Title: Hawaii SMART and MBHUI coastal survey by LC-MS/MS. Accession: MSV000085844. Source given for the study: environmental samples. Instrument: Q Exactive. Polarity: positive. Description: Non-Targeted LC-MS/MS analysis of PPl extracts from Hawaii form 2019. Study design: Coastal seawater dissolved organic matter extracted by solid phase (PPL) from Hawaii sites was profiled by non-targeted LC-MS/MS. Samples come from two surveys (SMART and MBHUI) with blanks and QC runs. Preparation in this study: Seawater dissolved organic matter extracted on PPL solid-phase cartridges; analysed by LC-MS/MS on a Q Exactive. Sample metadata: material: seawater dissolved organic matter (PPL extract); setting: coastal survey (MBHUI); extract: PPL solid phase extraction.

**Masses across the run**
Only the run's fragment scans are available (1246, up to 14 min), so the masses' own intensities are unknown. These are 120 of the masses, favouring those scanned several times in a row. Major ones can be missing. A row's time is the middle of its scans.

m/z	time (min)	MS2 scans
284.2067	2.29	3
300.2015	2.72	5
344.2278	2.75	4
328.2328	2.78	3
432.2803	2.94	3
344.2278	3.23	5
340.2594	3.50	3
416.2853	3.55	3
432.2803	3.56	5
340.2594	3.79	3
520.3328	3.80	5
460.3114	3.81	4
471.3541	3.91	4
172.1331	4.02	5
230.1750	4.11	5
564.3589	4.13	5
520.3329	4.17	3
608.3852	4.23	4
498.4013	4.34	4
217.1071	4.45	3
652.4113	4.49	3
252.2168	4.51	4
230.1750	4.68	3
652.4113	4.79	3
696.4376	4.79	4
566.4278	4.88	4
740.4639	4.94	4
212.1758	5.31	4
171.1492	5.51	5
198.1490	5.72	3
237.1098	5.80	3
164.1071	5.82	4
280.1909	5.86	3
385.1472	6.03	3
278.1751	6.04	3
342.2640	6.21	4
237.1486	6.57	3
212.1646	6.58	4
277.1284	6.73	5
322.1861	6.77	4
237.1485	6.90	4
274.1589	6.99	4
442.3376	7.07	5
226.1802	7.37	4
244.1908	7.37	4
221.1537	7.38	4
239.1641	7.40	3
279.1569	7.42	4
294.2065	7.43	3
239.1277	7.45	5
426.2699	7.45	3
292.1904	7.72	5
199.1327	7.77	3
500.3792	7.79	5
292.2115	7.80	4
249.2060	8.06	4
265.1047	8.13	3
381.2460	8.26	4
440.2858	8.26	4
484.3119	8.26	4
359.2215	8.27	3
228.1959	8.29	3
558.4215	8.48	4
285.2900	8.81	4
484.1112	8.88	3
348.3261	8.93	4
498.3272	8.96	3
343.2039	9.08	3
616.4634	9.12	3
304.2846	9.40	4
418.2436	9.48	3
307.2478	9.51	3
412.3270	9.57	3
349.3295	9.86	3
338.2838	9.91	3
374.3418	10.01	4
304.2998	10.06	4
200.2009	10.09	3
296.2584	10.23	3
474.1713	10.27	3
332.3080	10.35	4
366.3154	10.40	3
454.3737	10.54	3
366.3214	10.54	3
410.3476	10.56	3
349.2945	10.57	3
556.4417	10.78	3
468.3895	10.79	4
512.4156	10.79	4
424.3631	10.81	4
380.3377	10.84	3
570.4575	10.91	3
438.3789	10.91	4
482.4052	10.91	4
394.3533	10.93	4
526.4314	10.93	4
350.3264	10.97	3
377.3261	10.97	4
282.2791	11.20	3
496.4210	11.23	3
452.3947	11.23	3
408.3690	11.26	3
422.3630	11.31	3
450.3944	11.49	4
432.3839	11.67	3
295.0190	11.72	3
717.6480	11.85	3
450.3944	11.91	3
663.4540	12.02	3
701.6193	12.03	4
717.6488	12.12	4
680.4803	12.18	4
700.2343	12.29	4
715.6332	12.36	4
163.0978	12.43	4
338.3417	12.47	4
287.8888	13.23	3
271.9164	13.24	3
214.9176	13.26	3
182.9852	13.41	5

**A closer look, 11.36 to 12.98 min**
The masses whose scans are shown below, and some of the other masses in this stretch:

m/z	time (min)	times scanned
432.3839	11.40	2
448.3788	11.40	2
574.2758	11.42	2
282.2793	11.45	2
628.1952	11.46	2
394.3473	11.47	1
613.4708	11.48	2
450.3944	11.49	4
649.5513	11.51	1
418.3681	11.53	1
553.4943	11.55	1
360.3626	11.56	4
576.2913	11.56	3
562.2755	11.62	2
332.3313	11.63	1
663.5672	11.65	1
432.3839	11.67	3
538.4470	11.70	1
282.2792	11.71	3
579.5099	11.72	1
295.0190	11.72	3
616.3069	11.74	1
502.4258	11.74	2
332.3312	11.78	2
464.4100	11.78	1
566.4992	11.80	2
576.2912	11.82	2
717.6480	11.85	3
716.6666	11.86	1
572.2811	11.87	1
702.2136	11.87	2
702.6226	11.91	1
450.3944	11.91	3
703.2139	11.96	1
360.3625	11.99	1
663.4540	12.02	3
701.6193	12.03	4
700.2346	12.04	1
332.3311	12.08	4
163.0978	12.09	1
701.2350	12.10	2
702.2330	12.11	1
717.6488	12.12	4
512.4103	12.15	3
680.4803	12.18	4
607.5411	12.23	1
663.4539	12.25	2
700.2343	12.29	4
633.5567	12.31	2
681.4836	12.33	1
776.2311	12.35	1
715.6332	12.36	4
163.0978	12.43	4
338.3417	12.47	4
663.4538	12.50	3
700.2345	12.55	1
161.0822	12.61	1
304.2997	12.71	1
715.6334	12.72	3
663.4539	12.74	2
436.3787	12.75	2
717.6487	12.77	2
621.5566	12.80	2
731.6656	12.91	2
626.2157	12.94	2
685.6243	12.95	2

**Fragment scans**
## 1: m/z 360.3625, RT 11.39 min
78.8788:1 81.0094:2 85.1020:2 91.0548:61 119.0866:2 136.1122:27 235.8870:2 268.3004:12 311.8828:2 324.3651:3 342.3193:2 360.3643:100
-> Composition C25H46N+; not identified further.
Peak assignments: 91.0548: C7H7+; 119.0866: C9H11+; 136.1122: C9H14N+; 268.3004: C18H38N+ (C7H8 lost); 360.3643: C25H46N+ (precursor)

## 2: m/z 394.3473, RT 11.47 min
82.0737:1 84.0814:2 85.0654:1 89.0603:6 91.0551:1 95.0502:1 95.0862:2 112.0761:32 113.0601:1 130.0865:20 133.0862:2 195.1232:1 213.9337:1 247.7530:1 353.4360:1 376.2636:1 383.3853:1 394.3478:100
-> Low-mass fragments fit 133.0862 C6H13O3+, 130.0865 C6H12NO2+, 112.0761 C6H10NO+, 95.0862 C7H11+, 89.0603 C4H9O2+, 84.0814 C5H10N+. Possible markers: 89.0603 (polyethylene glycol unit).

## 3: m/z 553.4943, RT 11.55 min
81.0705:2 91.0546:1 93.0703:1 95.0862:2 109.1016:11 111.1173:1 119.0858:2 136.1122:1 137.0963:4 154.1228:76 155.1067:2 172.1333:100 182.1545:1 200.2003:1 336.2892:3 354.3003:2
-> Ion C33H65N2O4+; neutral C33H64N2O4, RDBE 3; structure open.
Peak assignments: 109.1016: C8H13+; 154.1228: C9H16NO+; 172.1333: C9H18NO2+

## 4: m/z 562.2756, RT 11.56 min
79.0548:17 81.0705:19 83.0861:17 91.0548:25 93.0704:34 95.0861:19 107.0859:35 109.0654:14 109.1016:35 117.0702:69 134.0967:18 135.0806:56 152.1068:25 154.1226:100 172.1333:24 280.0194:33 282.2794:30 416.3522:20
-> Tentative formulas, best first: C28H40N3O9+ 0.32. Low-mass fragments fit 172.1333 C9H18NO2+, 154.1226 C9H16NO+, 135.0806 C9H11O+, 134.0967 C9H12N+, 117.0702 C9H9+, 109.1016 C8H13+, 109.0654 C7H9O+, 107.0859 C8H11+, 95.0861 C7H11+, 93.0704 C7H9+, 91.0548 C7H7+, 83.0861 C6H11+, 81.0705 C6H9+, 79.0548 C6H7+. Possible markers: 91.0548 (benzyl or tropylium).

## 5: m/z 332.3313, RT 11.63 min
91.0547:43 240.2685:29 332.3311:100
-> Benzyl-dimethyl-tetradecylammonium, CCCCCCCCCCCCCC[N+](C)(C)Cc1ccccc1 or a close isomer (C23H42N, [M]+). Likely class: Benzene and substituted derivatives.
Peak assignments: 91.0547: C7H7+; 240.2685: C16H34N+ (C7H8 lost); 332.3311: C23H42N+ (precursor)

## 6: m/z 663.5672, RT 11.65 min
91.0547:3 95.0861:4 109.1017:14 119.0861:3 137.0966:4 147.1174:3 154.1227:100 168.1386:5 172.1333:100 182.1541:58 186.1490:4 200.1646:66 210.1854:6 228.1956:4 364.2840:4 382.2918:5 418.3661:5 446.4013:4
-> Tentative formulas, best first: C40H75N2O5+ 0.76. Assuming C40H75N2O5+: peaks explained: 228.1956 C13H26NO2+, 210.1854 C13H24NO+, 200.1646 C11H22NO2+, 182.1541 C11H20NO+, 172.1333 C9H18NO2+, 168.1386 C10H18NO+, 154.1227 C9H16NO+, 137.0966 C9H13O+, 109.1017 C8H13+.

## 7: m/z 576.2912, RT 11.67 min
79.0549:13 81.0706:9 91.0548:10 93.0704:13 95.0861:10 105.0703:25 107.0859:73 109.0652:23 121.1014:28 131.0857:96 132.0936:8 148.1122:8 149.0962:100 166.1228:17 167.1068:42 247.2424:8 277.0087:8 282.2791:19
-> Tentative formulas, best first: C29H42N3O9+ 0.46. Low-mass fragments fit 166.1228 C10H16NO+, 149.0962 C10H13O+, 148.1122 C10H14N+, 131.0857 C10H11+, 121.1014 C9H13+, 109.0652 C7H9O+, 107.0859 C8H11+, 105.0703 C8H9+, 95.0861 C7H11+, 93.0704 C7H9+, 91.0548 C7H7+, 79.0549 C6H7+.

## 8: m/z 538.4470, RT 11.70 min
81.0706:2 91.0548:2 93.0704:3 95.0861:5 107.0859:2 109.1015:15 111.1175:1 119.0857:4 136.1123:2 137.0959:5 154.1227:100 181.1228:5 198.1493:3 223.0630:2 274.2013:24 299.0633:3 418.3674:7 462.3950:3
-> Composition C32H60NO5+; not identified further.
Peak assignments: 95.0861: C7H11+; 109.1015: C8H13+; 119.0857: C9H11+; 137.0959: C9H13O+; 154.1227: C9H16NO+; 181.1228: C11H17O2+; 274.2013: C14H28NO4+

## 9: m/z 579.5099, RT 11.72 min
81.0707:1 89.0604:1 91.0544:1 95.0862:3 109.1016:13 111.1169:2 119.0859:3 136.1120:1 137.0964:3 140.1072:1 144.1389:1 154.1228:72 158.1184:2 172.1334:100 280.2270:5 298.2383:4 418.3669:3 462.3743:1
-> Tentative formulas, best first: C35H67N2O4+ 0.72. Assuming C35H67N2O4+: fragment formulas: 280.2270 C17H30NO2+, 172.1334 C9H18NO2+, 154.1228 C9H16NO+, 109.1016 C8H13+.

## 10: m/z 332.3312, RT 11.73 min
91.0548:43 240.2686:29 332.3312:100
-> Benzyl-dimethyl-tetradecylammonium, CCCCCCCCCCCCCC[N+](C)(C)Cc1ccccc1 or a close isomer (C23H42N, [M]+). Likely class: Benzene and substituted derivatives.
Peak assignments: 91.0548: C7H7+; 240.2686: C16H34N+ (C7H8 lost); 332.3312: C23H42N+ (precursor)

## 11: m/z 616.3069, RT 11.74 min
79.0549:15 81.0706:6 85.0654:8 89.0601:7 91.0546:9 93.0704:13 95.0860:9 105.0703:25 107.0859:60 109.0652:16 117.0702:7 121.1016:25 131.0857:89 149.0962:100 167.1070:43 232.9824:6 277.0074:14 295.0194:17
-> Low-mass fragments fit 167.1070 C10H15O2+, 149.0962 C10H13O+, 131.0857 C10H11+, 121.1016 C9H13+, 117.0702 C9H9+, 109.0652 C7H9O+, 107.0859 C8H11+, 105.0703 C8H9+, 95.0860 C7H11+, 93.0704 C7H9+, 91.0546 C7H7+, 89.0601 C4H9O2+, 85.0654 C5H9O+, 79.0549 C6H7+.

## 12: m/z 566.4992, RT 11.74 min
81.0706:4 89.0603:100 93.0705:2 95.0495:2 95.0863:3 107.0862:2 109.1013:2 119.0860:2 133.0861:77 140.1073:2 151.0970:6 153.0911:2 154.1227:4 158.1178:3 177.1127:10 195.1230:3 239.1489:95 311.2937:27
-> Low-mass fragments fit 151.0970 C6H15O4+, 133.0861 C6H13O3+, 89.0603 C4H9O2+. Possible markers: 133.0861 (polyethylene glycol unit), 89.0603 (polyethylene glycol unit).

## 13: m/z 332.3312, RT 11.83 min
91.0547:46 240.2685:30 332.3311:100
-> Benzyl-dimethyl-tetradecylammonium, CCCCCCCCCCCCCC[N+](C)(C)Cc1ccccc1 or a close isomer (C23H42N, [M]+). Likely class: Benzene and substituted derivatives.
Peak assignments: 91.0547: C7H7+; 240.2685: C16H34N+ (C7H8 lost); 332.3311: C23H42N+ (precursor)

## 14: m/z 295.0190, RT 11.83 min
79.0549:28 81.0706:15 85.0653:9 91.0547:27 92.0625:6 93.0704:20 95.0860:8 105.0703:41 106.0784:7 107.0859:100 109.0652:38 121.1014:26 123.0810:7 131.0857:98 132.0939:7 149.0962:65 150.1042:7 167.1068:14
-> Low-mass fragments fit 93.0704 C7H9+, 91.0547 C7H7+, 85.0653 C5H9O+, 79.0549 C6H7+. Possible markers: 91.0547 (benzyl or tropylium).

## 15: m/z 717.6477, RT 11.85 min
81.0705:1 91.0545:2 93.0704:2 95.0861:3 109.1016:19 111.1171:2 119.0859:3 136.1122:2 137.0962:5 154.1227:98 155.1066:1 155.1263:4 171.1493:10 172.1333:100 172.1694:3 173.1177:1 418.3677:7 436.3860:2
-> Low-mass fragments fit 172.1333 C9H18NO2+, 171.1493 C9H19N2O+, 154.1227 C9H16NO+, 109.1016 C8H13+.

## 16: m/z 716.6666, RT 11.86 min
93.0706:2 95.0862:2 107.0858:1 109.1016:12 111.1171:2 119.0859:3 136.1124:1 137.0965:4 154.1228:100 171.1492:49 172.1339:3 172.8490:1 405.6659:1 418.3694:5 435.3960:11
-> Tentative formulas, best first: C45H86N3O3+ 0.32. Low-mass fragments fit 171.1492 C9H19N2O+, 154.1228 C9H16NO+, 109.1016 C8H13+.

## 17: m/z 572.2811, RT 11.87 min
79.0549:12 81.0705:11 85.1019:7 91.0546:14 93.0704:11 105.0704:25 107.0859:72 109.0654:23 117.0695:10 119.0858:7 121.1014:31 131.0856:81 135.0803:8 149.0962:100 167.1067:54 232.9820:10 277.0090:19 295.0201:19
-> Tentative formulas, best first: C26H42N3O11+ 0.16. Low-mass fragments fit 149.0962 C10H13O+, 135.0803 C9H11O+, 131.0856 C10H11+, 121.1014 C9H13+, 119.0858 C9H11+, 109.0654 C7H9O+, 107.0859 C8H11+, 105.0704 C8H9+, 93.0704 C7H9+, 91.0546 C7H7+, 81.0705 C6H9+, 79.0549 C6H7+.

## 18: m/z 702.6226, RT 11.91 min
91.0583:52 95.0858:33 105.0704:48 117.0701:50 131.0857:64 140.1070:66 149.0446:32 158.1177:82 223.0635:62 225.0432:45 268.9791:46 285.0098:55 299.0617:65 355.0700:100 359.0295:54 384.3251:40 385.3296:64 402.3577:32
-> Low-mass fragments fit 158.1177 C8H16NO2+, 149.0446 C5H9O5+, 140.1070 C8H14NO+, 131.0857 C10H11+, 117.0701 C9H9+, 105.0704 C8H9+, 95.0858 C7H11+.

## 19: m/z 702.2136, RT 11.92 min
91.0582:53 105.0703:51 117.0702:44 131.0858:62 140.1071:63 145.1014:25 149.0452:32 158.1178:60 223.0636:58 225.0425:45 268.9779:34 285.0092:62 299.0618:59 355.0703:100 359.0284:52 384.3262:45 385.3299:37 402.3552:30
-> Low-mass fragments fit 158.1178 C8H16NO2+, 149.0452 C5H9O5+, 145.1014 C11H13+, 140.1071 C8H14NO+, 131.0858 C10H11+, 117.0702 C9H9+, 105.0703 C8H9+.

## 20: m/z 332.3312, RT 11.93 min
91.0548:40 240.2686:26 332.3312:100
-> Benzyl-dimethyl-tetradecylammonium, CCCCCCCCCCCCCC[N+](C)(C)Cc1ccccc1 or a close isomer (C23H42N, [M]+). Likely class: Benzene and substituted derivatives.
Peak assignments: 91.0548: C7H7+; 240.2686: C16H34N+ (C7H8 lost); 332.3312: C23H42N+ (precursor)

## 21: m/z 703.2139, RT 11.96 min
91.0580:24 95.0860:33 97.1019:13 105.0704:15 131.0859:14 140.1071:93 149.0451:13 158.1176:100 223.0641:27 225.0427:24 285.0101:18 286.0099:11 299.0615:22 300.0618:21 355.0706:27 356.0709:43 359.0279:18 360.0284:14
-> Reads as siloxane background ion. This scan alone may not settle the call.

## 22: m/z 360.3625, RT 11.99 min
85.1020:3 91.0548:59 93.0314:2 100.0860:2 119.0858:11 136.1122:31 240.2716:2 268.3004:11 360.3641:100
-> Composition C25H46N+; not identified further.
Peak assignments: 85.1020: C6H13+; 91.0548: C7H7+; 119.0858: C9H11+; 136.1122: C9H14N+; 268.3004: C18H38N+ (C7H8 lost); 360.3641: C25H46N+ (precursor)

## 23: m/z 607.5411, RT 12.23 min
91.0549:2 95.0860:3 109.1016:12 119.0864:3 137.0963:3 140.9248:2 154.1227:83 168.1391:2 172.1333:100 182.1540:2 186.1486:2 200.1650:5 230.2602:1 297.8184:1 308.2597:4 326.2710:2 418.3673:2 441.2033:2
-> Formula only (level 4): ion C37H71N2O4+; adduct uncertain.
Peak assignments: 109.1016: C8H13+; 154.1227: C9H16NO+; 172.1333: C9H18NO2+; 200.1650: C11H22NO2+; 308.2597: C19H34NO2+

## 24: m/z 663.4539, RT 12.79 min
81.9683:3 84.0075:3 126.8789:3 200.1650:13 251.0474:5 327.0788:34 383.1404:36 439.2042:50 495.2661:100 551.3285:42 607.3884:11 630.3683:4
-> Tentatively Tris(2,4-di-tert-butylphenyl)phosphate, CC(C)(C)c1ccc(OP(=O)(Oc2ccc(C(C)(C)C)cc2C(C)(C)C)Oc2ccc(C(C)(C)C)cc2C(C)(C)C)c(C(C)(C)C)c1 (C42H63O4P, [M+H]+). Likely class: Organic phosphoric acids and derivatives.
Possible structures for C42H63O4P [M+H]+ (probability): Tris(2,4-di-tert-butylphenyl)phosphate, CC(C)(C)c1ccc(OP(=O)(Oc2ccc(C(C)(C)C)cc2C(C)(C)C)Oc2ccc(C(C)(C)C)cc2C(C)(C)C)c(C(C)(C)C)c1 67%; tris(3,5-ditert-butylphenyl) phosphate, CC(C)(C)c1cc(OP(=O)(Oc2cc(C(C)(C)C)cc(C(C)(C)C)c2)Oc2cc(C(C)(C)C)cc(C(C)(C)C)c2)cc(C(C)(C)C)c1 4%; other 29%
Peak assignments: 251.0474: C12H12O4P+; 327.0788: C18H16O4P+; 383.1404: C22H24O4P+; 439.2042: C26H32O4P+; 495.2661: C30H40O4P+; 551.3285: C34H48O4P+

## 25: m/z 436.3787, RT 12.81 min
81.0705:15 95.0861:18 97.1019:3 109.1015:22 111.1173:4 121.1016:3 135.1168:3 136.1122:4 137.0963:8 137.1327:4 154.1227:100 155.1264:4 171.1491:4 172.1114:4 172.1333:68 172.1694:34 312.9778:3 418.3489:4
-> C27H50NO3+; most likely C27H49NO3 as [M+H]+. No structure assigned.
Peak assignments: 81.0705: C6H9+; 95.0861: C7H11+; 109.1015: C8H13+; 111.1173: C8H15+; 136.1122: C9H14N+; 137.0963: C9H13O+; 154.1227: C9H16NO+; 172.1333: C9H18NO2+; 172.1694: C10H22NO+

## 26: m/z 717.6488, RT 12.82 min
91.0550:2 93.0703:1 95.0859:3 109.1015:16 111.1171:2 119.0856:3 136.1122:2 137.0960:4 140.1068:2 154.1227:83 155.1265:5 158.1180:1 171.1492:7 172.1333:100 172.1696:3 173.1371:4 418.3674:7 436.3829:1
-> Tentative formulas, best first: C45H85N2O4+ 0.18. Low-mass fragments fit 172.1333 C9H18NO2+, 171.1492 C9H19N2O+, 154.1227 C9H16NO+, 109.1015 C8H13+.

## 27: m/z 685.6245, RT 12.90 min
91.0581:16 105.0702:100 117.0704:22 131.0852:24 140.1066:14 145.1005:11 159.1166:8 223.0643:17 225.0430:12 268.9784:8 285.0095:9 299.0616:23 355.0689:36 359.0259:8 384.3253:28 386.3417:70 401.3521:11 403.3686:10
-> C44H81N2O3+; most likely C44H80N2O3 as [M+H]+. No structure assigned. Likely class: Fatty Acyls.
Peak assignments: 105.0702: C8H9+; 117.0704: C9H9+; 131.0852: C10H11+; 140.1066: C8H14NO+; 159.1166: C12H15+; 386.3417: C26H44NO+; 403.3686: C26H47N2O+

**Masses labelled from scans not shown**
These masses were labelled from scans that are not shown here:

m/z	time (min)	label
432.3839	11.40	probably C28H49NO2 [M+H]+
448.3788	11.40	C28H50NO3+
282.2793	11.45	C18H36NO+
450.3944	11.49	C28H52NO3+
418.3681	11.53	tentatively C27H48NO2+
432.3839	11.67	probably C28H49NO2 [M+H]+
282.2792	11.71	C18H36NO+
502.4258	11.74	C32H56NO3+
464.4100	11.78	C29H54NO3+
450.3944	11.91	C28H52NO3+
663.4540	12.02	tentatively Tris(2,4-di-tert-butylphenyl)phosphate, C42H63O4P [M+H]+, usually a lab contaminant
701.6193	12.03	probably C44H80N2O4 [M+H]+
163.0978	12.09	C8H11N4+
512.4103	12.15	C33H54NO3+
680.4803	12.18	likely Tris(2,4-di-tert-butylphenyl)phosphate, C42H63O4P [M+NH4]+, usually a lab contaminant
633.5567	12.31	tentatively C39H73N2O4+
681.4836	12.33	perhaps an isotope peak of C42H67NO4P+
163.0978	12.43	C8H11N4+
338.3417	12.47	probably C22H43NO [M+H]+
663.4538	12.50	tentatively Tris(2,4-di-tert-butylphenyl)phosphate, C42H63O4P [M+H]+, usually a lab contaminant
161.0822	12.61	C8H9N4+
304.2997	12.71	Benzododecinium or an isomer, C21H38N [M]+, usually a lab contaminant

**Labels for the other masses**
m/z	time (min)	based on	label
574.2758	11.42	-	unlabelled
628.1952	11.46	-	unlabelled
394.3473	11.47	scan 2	unlabelled
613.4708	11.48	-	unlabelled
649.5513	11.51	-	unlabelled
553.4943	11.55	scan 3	C33H65N2O4+
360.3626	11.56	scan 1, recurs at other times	C25H46N+ (perhaps background, or a peak's tail)
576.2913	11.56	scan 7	unlabelled
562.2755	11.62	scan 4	unlabelled
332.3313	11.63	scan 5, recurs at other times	Benzyl-dimethyl-tetradecylammonium or an isomer, C23H42N [M]+, usually a lab contaminant (perhaps background, or a peak's tail)
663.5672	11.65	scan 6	unlabelled
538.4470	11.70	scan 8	C32H60NO5+
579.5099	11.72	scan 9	unlabelled
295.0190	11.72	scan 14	unlabelled
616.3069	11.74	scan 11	unlabelled
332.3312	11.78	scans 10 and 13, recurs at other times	Benzyl-dimethyl-tetradecylammonium or an isomer, C23H42N [M]+, usually a lab contaminant (perhaps background, or a peak's tail)
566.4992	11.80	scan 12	unlabelled
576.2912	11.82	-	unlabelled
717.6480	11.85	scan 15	unlabelled
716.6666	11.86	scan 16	unlabelled
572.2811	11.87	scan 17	unlabelled
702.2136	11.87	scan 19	unlabelled
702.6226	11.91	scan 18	unlabelled
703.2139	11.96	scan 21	probably a siloxane background ion
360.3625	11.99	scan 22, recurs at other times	C25H46N+ (perhaps background, or a peak's tail)
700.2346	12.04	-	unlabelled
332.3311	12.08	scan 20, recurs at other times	Benzyl-dimethyl-tetradecylammonium or an isomer, C23H42N [M]+, usually a lab contaminant (perhaps background, or a peak's tail)
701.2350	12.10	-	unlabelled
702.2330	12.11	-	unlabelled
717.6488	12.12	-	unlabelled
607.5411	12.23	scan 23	C37H71N2O4+
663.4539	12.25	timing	probably [M+H]+ of the molecule that gives 680.4803 (likely Tris(2,4-di-tert-butylphenyl)phosphate), usually a lab contaminant
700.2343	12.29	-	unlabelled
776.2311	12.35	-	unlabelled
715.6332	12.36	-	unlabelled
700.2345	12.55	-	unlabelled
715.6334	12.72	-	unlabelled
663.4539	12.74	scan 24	tentatively Tris(2,4-di-tert-butylphenyl)phosphate, C42H63O4P [M+H]+, usually a lab contaminant
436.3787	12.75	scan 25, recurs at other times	probably C27H49NO3 [M+H]+ (perhaps background, or a peak's tail)
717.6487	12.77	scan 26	unlabelled
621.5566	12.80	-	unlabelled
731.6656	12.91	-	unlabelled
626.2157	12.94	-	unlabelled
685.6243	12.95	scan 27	probably C44H80N2O3 [M+H]+

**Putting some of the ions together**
- At 12.18 min, 2 masses probably come from one molecule, likely Tris(2,4-di-tert-butylphenyl)phosphate (C42H63O4P), usually a lab contaminant: 680.4803 [M+NH4]+ and 663.4539 [M+H]+.